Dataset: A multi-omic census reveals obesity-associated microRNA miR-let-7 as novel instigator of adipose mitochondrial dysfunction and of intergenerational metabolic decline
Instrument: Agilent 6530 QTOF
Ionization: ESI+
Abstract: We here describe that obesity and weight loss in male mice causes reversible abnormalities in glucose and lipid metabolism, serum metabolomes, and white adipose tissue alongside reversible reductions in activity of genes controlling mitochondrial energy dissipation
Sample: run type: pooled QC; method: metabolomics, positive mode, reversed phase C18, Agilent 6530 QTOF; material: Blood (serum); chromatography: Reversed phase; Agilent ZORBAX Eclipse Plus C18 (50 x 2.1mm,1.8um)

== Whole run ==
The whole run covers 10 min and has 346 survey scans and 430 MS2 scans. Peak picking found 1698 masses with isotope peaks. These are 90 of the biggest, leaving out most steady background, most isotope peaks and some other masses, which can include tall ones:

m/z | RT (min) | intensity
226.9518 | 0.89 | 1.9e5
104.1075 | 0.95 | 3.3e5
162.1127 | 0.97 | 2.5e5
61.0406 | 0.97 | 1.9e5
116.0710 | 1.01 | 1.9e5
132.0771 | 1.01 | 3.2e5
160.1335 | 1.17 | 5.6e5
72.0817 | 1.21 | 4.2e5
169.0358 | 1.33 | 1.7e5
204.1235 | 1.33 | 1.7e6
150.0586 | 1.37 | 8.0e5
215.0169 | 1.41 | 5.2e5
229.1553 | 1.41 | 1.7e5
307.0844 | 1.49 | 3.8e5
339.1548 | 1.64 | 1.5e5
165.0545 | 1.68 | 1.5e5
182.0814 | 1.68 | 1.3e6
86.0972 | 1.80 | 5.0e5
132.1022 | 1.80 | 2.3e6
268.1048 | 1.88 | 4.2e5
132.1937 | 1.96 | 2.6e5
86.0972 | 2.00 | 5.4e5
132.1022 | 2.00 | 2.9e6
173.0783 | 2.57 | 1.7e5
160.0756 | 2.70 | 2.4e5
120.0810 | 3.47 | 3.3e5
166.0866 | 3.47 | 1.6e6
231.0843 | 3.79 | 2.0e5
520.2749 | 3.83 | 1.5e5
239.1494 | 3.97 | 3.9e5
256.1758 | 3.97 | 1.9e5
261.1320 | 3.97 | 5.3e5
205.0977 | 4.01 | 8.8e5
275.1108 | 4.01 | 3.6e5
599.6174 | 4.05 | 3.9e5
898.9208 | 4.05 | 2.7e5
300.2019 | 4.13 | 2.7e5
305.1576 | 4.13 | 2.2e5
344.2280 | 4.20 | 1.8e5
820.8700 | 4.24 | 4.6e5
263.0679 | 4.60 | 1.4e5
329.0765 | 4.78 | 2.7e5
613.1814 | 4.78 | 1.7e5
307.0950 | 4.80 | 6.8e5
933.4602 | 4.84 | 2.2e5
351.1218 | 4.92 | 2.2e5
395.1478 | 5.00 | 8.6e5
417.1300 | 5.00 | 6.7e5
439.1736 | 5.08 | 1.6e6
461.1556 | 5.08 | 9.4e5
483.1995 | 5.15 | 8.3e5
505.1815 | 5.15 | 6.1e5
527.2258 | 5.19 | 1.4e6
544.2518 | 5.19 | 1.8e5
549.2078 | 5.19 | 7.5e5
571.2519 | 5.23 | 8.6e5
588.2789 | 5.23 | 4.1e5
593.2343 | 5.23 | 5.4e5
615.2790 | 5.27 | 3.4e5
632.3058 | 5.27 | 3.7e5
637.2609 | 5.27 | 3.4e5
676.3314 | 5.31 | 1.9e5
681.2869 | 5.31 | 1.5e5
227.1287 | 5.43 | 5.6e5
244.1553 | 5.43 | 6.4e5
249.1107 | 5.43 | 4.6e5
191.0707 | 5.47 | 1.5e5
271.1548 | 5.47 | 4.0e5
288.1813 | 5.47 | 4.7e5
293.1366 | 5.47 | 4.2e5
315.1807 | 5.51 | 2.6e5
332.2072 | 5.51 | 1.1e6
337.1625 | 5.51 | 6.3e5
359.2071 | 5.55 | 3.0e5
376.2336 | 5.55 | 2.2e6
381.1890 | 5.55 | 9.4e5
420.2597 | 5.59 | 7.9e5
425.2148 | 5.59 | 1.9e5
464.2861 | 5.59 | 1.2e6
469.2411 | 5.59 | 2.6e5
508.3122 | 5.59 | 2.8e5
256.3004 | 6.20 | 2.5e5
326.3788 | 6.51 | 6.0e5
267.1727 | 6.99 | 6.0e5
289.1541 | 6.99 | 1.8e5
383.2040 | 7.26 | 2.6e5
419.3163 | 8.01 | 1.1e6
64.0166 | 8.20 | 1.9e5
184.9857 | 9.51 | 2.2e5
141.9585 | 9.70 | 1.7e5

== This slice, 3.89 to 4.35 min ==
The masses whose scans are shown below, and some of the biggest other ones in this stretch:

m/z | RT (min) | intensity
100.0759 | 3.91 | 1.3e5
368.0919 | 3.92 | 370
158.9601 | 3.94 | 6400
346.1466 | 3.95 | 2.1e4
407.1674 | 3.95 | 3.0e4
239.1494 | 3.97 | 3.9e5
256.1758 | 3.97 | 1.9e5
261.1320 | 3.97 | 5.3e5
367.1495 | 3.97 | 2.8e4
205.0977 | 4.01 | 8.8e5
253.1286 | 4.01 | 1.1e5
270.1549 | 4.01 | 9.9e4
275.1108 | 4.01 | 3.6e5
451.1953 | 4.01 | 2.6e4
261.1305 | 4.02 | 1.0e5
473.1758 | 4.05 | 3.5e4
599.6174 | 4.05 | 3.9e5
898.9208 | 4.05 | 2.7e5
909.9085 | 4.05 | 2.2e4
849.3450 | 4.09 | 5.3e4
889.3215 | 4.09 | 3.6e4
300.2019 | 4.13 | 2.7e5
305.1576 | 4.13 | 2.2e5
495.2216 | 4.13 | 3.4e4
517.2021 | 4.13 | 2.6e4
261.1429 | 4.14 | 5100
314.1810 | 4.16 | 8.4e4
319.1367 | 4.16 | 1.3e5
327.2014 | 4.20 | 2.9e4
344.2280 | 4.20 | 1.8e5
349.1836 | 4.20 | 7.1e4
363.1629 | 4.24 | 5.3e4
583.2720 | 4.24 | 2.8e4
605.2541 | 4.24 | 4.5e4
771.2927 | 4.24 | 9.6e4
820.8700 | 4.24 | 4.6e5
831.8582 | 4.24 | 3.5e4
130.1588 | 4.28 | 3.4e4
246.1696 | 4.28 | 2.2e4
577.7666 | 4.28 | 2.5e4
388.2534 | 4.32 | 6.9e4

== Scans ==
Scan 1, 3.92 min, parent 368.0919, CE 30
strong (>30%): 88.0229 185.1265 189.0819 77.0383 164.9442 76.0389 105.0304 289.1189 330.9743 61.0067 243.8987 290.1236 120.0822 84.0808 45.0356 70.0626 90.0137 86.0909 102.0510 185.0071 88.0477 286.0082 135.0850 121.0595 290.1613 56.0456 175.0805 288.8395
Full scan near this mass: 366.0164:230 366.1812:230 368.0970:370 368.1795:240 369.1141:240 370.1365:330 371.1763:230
By mass alone: 84.0808 C5H10N+, 77.0383 C6H5+, 76.0389 C2H6NO2+. Formula: undetermined. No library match.

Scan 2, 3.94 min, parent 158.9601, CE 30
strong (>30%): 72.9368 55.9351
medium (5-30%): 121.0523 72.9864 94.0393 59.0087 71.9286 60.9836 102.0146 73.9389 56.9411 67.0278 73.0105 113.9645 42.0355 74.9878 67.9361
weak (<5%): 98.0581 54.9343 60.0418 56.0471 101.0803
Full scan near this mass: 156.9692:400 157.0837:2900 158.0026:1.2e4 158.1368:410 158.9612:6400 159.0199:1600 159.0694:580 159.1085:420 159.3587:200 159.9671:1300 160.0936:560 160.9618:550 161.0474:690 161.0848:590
Mass differences fit H3PO4 to 60.9836. Formula: undetermined. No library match.

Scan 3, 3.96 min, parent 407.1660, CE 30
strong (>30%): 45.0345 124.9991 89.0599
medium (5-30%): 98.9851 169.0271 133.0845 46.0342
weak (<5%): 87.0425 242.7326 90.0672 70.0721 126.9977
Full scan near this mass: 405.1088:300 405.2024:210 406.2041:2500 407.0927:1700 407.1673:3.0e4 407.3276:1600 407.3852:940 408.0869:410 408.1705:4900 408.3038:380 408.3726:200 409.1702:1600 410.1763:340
C14H32O11P+; most likely C14H31O11P as [M+H]+. No structure assigned. Confidence 0.93. Likely class: Organic phosphoric acids and derivatives.
Ranked candidates for C14H31O11P [M+H]+: O=P(O)(O)OCCOCCOCCOCCOCCOCCOCCO (in silico) 0.19 | none of these 0.81
Peak formulas, by exact mass: m/z 124.9991 C2H6O4P+ | m/z 98.9851 H4O4P+ | m/z 89.0599 C4H9O2+ | m/z 45.0345 C2H5O+

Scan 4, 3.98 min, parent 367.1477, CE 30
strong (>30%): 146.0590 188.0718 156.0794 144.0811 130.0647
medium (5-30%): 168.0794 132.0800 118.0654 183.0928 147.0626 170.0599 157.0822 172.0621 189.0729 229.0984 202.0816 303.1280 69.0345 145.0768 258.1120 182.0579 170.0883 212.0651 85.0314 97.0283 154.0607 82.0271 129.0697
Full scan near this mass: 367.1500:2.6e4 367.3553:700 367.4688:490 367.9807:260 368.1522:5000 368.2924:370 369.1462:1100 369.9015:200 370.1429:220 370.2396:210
Tentative: 1-beta-D-Glucopyranosyl-L-tryptophan (C17H22N2O7, [M+H]+), NC(Cc1cn(C2OC(CO)C(O)C(O)C2O)c2ccccc12)C(=O)O, or a close isomer. Belongs to Nucleosides, nucleotides, and analogues > Nucleoside and nucleotide analogues.
Peak formulas, by exact mass: m/z 258.1120 C15H16NO3+ (loss of C2H7NO4) | m/z 229.0984 C13H13N2O2+ (loss of C4H10O5) | m/z 188.0718 C11H10NO2+ (loss of C6H13NO5) | m/z 183.0928 C12H11N2+ (loss of C5H12O7) | m/z 170.0599 C11H8NO+ (loss of C6H15NO6) | m/z 146.0590 C9H8NO+ | m/z 144.0811 C10H10N+ | m/z 132.0800 C9H10N+ | m/z 130.0647 C9H8N+ | m/z 129.0697 C10H9+ | m/z 118.0654 C8H8N+

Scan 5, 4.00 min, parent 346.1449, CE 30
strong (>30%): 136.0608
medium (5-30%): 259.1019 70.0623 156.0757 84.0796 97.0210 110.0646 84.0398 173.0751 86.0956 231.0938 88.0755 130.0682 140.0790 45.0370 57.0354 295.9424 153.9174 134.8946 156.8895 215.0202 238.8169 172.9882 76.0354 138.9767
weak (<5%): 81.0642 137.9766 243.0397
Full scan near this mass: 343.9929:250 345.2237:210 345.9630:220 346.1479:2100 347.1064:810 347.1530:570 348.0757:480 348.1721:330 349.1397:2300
By mass alone: 88.0755 C4H10NO+, 86.0956 C5H12N+, 84.0796 C5H10N+. Formula: undetermined. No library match.

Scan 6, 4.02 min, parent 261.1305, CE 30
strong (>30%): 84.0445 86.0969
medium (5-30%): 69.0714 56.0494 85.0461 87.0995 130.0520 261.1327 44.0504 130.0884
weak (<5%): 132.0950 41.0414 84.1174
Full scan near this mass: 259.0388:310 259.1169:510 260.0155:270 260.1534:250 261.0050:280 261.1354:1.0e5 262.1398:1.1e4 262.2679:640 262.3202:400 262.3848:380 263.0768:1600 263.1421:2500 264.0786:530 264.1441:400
By mass alone: 84.0445 C4H6NO+, 56.0494 C3H6N+, 44.0504 C2H6N+. Formula: undetermined. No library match.

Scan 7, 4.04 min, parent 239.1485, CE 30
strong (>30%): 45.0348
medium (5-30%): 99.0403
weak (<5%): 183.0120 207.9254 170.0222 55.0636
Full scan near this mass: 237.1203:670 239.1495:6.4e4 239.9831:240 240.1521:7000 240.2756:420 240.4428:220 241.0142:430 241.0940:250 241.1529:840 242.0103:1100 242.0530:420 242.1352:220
The ion is C10H23O6+. This scan alone may not settle the call.

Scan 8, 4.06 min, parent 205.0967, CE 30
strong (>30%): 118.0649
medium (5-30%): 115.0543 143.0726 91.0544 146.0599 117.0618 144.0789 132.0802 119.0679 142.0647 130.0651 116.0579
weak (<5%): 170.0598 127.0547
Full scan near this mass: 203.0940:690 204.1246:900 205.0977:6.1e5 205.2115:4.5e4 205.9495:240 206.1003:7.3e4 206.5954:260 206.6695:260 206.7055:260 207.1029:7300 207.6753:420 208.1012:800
C11H13N2O2+; most likely C11H12N2O2 as [M+H]+. No structure assigned. Confidence 0.86. Likely class: Indoles and derivatives.
Ranked candidates for C11H12N2O2 [M+H]+: Tryptophan, NC(Cc1c[nH]c2ccccc12)C(=O)O 0.16 | none of these 0.84
Peak formulas, by exact mass: m/z 170.0598 C11H8NO+ (loss of H2O + NH3) | m/z 146.0599 C9H8NO+ (loss of C2H5NO) | m/z 142.0647 C10H8N+ (loss of CH5NO2) | m/z 132.0802 C9H10N+ (loss of C2H3NO2) | m/z 130.0651 C9H8N+ (loss of C2H5NO2) | m/z 127.0547 C10H7+ (loss of CH6N2O2) | m/z 118.0649 C8H8N+ (loss of C3H5NO2) | m/z 115.0543 C9H7+ (loss of C2H6N2O2) | m/z 91.0544 C7H7+ (loss of C4H6N2O2)

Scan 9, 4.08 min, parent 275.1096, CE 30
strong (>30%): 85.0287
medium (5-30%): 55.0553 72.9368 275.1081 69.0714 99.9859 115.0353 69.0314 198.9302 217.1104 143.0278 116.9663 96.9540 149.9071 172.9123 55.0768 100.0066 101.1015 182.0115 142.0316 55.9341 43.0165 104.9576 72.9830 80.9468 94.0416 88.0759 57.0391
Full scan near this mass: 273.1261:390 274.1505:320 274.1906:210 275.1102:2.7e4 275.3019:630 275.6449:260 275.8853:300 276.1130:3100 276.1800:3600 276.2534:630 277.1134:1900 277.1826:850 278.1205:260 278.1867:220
By mass alone: 88.0759 C4H10NO+, 85.0287 C4H5O2+, 55.0553 C4H7+. Formula: undetermined. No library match.

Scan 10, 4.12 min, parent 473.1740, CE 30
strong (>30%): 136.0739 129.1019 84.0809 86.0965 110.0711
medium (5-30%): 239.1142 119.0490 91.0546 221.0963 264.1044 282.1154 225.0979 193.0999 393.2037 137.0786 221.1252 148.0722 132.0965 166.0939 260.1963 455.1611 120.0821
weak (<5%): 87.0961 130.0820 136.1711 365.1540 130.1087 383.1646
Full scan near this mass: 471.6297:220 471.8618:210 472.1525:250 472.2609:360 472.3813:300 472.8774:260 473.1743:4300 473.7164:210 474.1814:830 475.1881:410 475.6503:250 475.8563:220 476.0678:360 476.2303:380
By mass alone: 91.0546 C7H7+, 86.0965 C5H12N+, 84.0809 C5H10N+. Formula: undetermined. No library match.

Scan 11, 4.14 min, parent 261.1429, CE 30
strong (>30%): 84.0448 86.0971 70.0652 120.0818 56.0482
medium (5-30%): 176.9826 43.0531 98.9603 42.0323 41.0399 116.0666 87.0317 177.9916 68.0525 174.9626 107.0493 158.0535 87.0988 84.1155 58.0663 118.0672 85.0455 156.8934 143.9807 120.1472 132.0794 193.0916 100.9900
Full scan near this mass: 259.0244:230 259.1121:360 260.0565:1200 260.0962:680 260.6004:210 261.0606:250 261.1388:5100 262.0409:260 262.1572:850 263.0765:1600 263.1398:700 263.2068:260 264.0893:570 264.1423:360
Tentative composition C11H21N2O5+. Confidence 0.89. Likely class: Carboxylic acids and derivatives.
Peak formulas, by exact mass: m/z 120.0818 C8H10N+ | m/z 107.0493 C7H7O+ | m/z 86.0971 C5H12N+ (loss of C6H9NO5) | m/z 84.0448 C4H6NO+ (loss of C7H15NO4) | m/z 70.0652 C4H8N+ (loss of C7H13NO5) | m/z 58.0663 C3H8N+ | m/z 56.0482 C3H6N+ | m/z 43.0531 C3H7+

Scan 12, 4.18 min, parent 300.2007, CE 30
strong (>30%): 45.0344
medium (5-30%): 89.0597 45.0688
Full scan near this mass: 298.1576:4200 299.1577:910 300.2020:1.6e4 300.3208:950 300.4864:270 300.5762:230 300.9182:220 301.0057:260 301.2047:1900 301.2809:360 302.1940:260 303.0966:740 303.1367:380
[M+NH4]+ of C12H26O7, probably Hexaethylene glycol, OCCOCCOCCOCCOCCOCCO. Confidence 0.87.
Ranked candidates for C12H26O7 [M+NH4]+: Hexaethylene glycol, OCCOCCOCCOCCOCCOCCO 0.87 | none of these 0.13
Peak formulas, by exact mass: m/z 89.0597 C4H9O2+ (piece *CCOCCO) | m/z 45.0688 C3H9+ | m/z 45.0344 C2H5O+

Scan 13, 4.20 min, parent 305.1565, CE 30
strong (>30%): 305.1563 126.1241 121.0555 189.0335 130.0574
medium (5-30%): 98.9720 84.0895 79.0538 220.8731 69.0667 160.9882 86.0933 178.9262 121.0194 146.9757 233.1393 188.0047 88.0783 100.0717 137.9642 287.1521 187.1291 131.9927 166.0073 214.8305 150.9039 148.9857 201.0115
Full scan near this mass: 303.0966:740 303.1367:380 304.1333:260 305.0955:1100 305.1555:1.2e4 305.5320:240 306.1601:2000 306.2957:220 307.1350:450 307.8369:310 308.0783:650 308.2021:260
Appears at about the same time as scan 12, and the two masses fit one molecule, C12H26O7, as [M+NH4]+ there and [M+Na]+ here. So this ion is probably C12H26NaO7+.

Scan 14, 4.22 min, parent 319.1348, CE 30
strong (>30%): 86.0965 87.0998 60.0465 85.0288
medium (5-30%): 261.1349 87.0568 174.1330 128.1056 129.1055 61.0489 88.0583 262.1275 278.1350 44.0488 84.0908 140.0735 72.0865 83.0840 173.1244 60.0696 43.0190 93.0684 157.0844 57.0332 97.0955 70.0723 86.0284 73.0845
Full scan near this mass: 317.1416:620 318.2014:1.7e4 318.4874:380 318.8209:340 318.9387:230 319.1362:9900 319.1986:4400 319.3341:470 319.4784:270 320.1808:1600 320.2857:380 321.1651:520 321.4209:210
By mass alone: 86.0965 C5H12N+, 85.0288 C4H5O2+, 57.0332 C3H5O+, 44.0488 C2H6N+, 43.0190 C2H3O+. Formula: undetermined. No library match.

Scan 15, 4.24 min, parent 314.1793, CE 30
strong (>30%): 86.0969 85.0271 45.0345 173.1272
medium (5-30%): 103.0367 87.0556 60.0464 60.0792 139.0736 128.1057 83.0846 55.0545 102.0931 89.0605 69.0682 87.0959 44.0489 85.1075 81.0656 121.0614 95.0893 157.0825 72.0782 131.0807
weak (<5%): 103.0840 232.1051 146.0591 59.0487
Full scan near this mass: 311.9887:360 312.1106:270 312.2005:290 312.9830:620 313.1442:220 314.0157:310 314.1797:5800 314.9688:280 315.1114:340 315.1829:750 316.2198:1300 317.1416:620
By mass alone: 131.0807 C5H11N2O2+, 89.0605 C4H9O2+, 87.0556 C3H7N2O+, 86.0969 C5H12N+, 83.0846 C6H11+, 55.0545 C4H7+, 45.0345 C2H5O+, 44.0489 C2H6N+. Formula: undetermined. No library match.

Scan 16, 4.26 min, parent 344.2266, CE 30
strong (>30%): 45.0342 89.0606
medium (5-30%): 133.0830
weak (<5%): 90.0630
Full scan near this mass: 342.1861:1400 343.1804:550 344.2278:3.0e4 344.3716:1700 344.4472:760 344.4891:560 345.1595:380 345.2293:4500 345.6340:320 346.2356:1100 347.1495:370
[M+NH4]+ of C14H30O8, probably heptaethylene glycol, OCCOCCOCCOCCOCCOCCOCCO. Confidence 0.86. Likely class: Organooxygen compounds.
Ranked candidates for C14H30O8 [M+NH4]+: heptaethylene glycol, OCCOCCOCCOCCOCCOCCOCCO 0.86 | none of these 0.14
Peak formulas, by exact mass: m/z 89.0606 C4H9O2+ (piece *CCOCCO) | m/z 45.0342 C2H5O+

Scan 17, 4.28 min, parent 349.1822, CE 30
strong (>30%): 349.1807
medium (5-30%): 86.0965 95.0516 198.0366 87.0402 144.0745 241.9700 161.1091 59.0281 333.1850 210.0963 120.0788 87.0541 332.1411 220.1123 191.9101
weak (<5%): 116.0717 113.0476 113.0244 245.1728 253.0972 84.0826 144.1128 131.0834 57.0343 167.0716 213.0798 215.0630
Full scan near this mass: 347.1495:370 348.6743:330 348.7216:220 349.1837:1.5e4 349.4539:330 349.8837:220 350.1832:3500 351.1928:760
Comes out with scan 16, and together they fit one molecule, C14H30O8, as [M+NH4]+ there and [M+Na]+ here. Without that clue: By mass alone: 116.0717 C5H10NO2+, 113.0244 C5H5O3+, 87.0541 C3H7N2O+, 86.0965 C5H12N+, 57.0343 C3H5O+. Formula: undetermined. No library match.

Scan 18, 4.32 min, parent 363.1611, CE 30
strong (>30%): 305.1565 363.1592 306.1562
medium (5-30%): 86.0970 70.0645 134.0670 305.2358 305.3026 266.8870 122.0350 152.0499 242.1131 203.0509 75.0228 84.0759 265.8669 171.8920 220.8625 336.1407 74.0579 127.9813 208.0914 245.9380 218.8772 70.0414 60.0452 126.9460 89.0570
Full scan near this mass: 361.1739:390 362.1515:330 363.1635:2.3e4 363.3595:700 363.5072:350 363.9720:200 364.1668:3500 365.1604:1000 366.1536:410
By mass alone: 86.0970 C5H12N+, 70.0645 C4H8N+, 60.0452 C2H6NO+. Formula: undetermined. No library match.

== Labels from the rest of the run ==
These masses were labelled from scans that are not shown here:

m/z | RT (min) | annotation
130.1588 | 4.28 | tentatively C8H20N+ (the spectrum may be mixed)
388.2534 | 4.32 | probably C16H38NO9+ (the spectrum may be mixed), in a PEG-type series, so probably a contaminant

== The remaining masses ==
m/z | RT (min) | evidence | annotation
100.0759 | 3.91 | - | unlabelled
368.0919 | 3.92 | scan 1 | unlabelled
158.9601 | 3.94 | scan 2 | unlabelled
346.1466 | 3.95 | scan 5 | unlabelled
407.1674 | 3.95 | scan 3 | probably C14H31O11P [M+H]+, in a PEG-type series, so probably a contaminant
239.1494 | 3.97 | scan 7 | probably C10H23O6+, which with 261.1320 and 256.1758 fits [M+H]+ of C10H22O6
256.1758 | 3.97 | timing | probably [M+NH4]+ of the molecule that gives 239.1494 (C10H22O6)
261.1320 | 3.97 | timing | probably [M+Na]+ of the molecule that gives 239.1494 (C10H22O6)
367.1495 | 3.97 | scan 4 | tentatively 1-beta-D-Glucopyranosyl-L-tryptophan or an isomer, C17H22N2O7 [M+H]+
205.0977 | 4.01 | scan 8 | probably C11H12N2O2 [M+H]+
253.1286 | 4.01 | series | probably an ethoxylated polymer, one of a series with steps of C2H4O
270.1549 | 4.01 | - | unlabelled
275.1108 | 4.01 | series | probably an ethoxylated polymer, one of a series with steps of C2H4O
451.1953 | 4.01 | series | probably an ethoxylated polymer, one of a series with steps of C2H4O
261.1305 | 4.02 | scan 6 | unlabelled
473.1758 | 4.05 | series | probably an ethoxylated polymer, one of a series with steps of C2H4O
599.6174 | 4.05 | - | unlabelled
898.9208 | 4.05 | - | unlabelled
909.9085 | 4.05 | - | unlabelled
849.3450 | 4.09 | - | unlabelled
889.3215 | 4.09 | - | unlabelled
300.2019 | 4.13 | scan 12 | likely Hexaethylene glycol, C12H26O7 [M+NH4]+, usually a lab contaminant
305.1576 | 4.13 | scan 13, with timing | probably [M+Na]+ of the molecule that gives 300.2019 (likely Hexaethylene glycol), usually a lab contaminant
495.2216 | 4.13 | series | probably an ethoxylated polymer, one of a series with steps of C2H4O
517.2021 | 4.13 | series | probably an ethoxylated polymer, one of a series with steps of C2H4O
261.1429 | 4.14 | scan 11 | tentatively C11H21N2O5+
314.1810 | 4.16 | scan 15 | unlabelled
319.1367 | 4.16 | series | probably an ethoxylated polymer, one of a series with steps of C2H4O
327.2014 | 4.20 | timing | probably [M+H]+ of the molecule that gives 344.2280 (likely heptaethylene glycol), usually a lab contaminant
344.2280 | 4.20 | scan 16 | likely heptaethylene glycol, C14H30O8 [M+NH4]+, usually a lab contaminant
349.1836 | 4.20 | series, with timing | probably [M+Na]+ of the molecule that gives 344.2280 (likely heptaethylene glycol), usually a lab contaminant
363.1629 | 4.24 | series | probably an ethoxylated polymer, one of a series with steps of C2H4O
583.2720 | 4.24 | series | probably an ethoxylated polymer, one of a series with steps of C2H4O
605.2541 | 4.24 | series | probably an ethoxylated polymer, one of a series with steps of C2H4O
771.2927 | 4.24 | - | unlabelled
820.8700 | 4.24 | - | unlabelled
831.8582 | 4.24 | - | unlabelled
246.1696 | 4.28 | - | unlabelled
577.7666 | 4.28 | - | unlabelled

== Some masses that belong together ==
- At 3.97 min, 3 masses probably come from one molecule, C10H22O6: 239.1494 [M+H]+, 261.1320 [M+Na]+ and 256.1758 [M+NH4]+.
- At 4.13 min, 2 masses probably come from one molecule, likely Hexaethylene glycol (C12H26O7), usually a lab contaminant: 300.2019 [M+NH4]+ and 305.1576 [M+Na]+.
- At 4.20 min, 3 masses probably come from one molecule, likely heptaethylene glycol (C14H30O8), usually a lab contaminant: 344.2280 [M+NH4]+, 327.2014 [M+H]+ and 349.1836 [M+Na]+.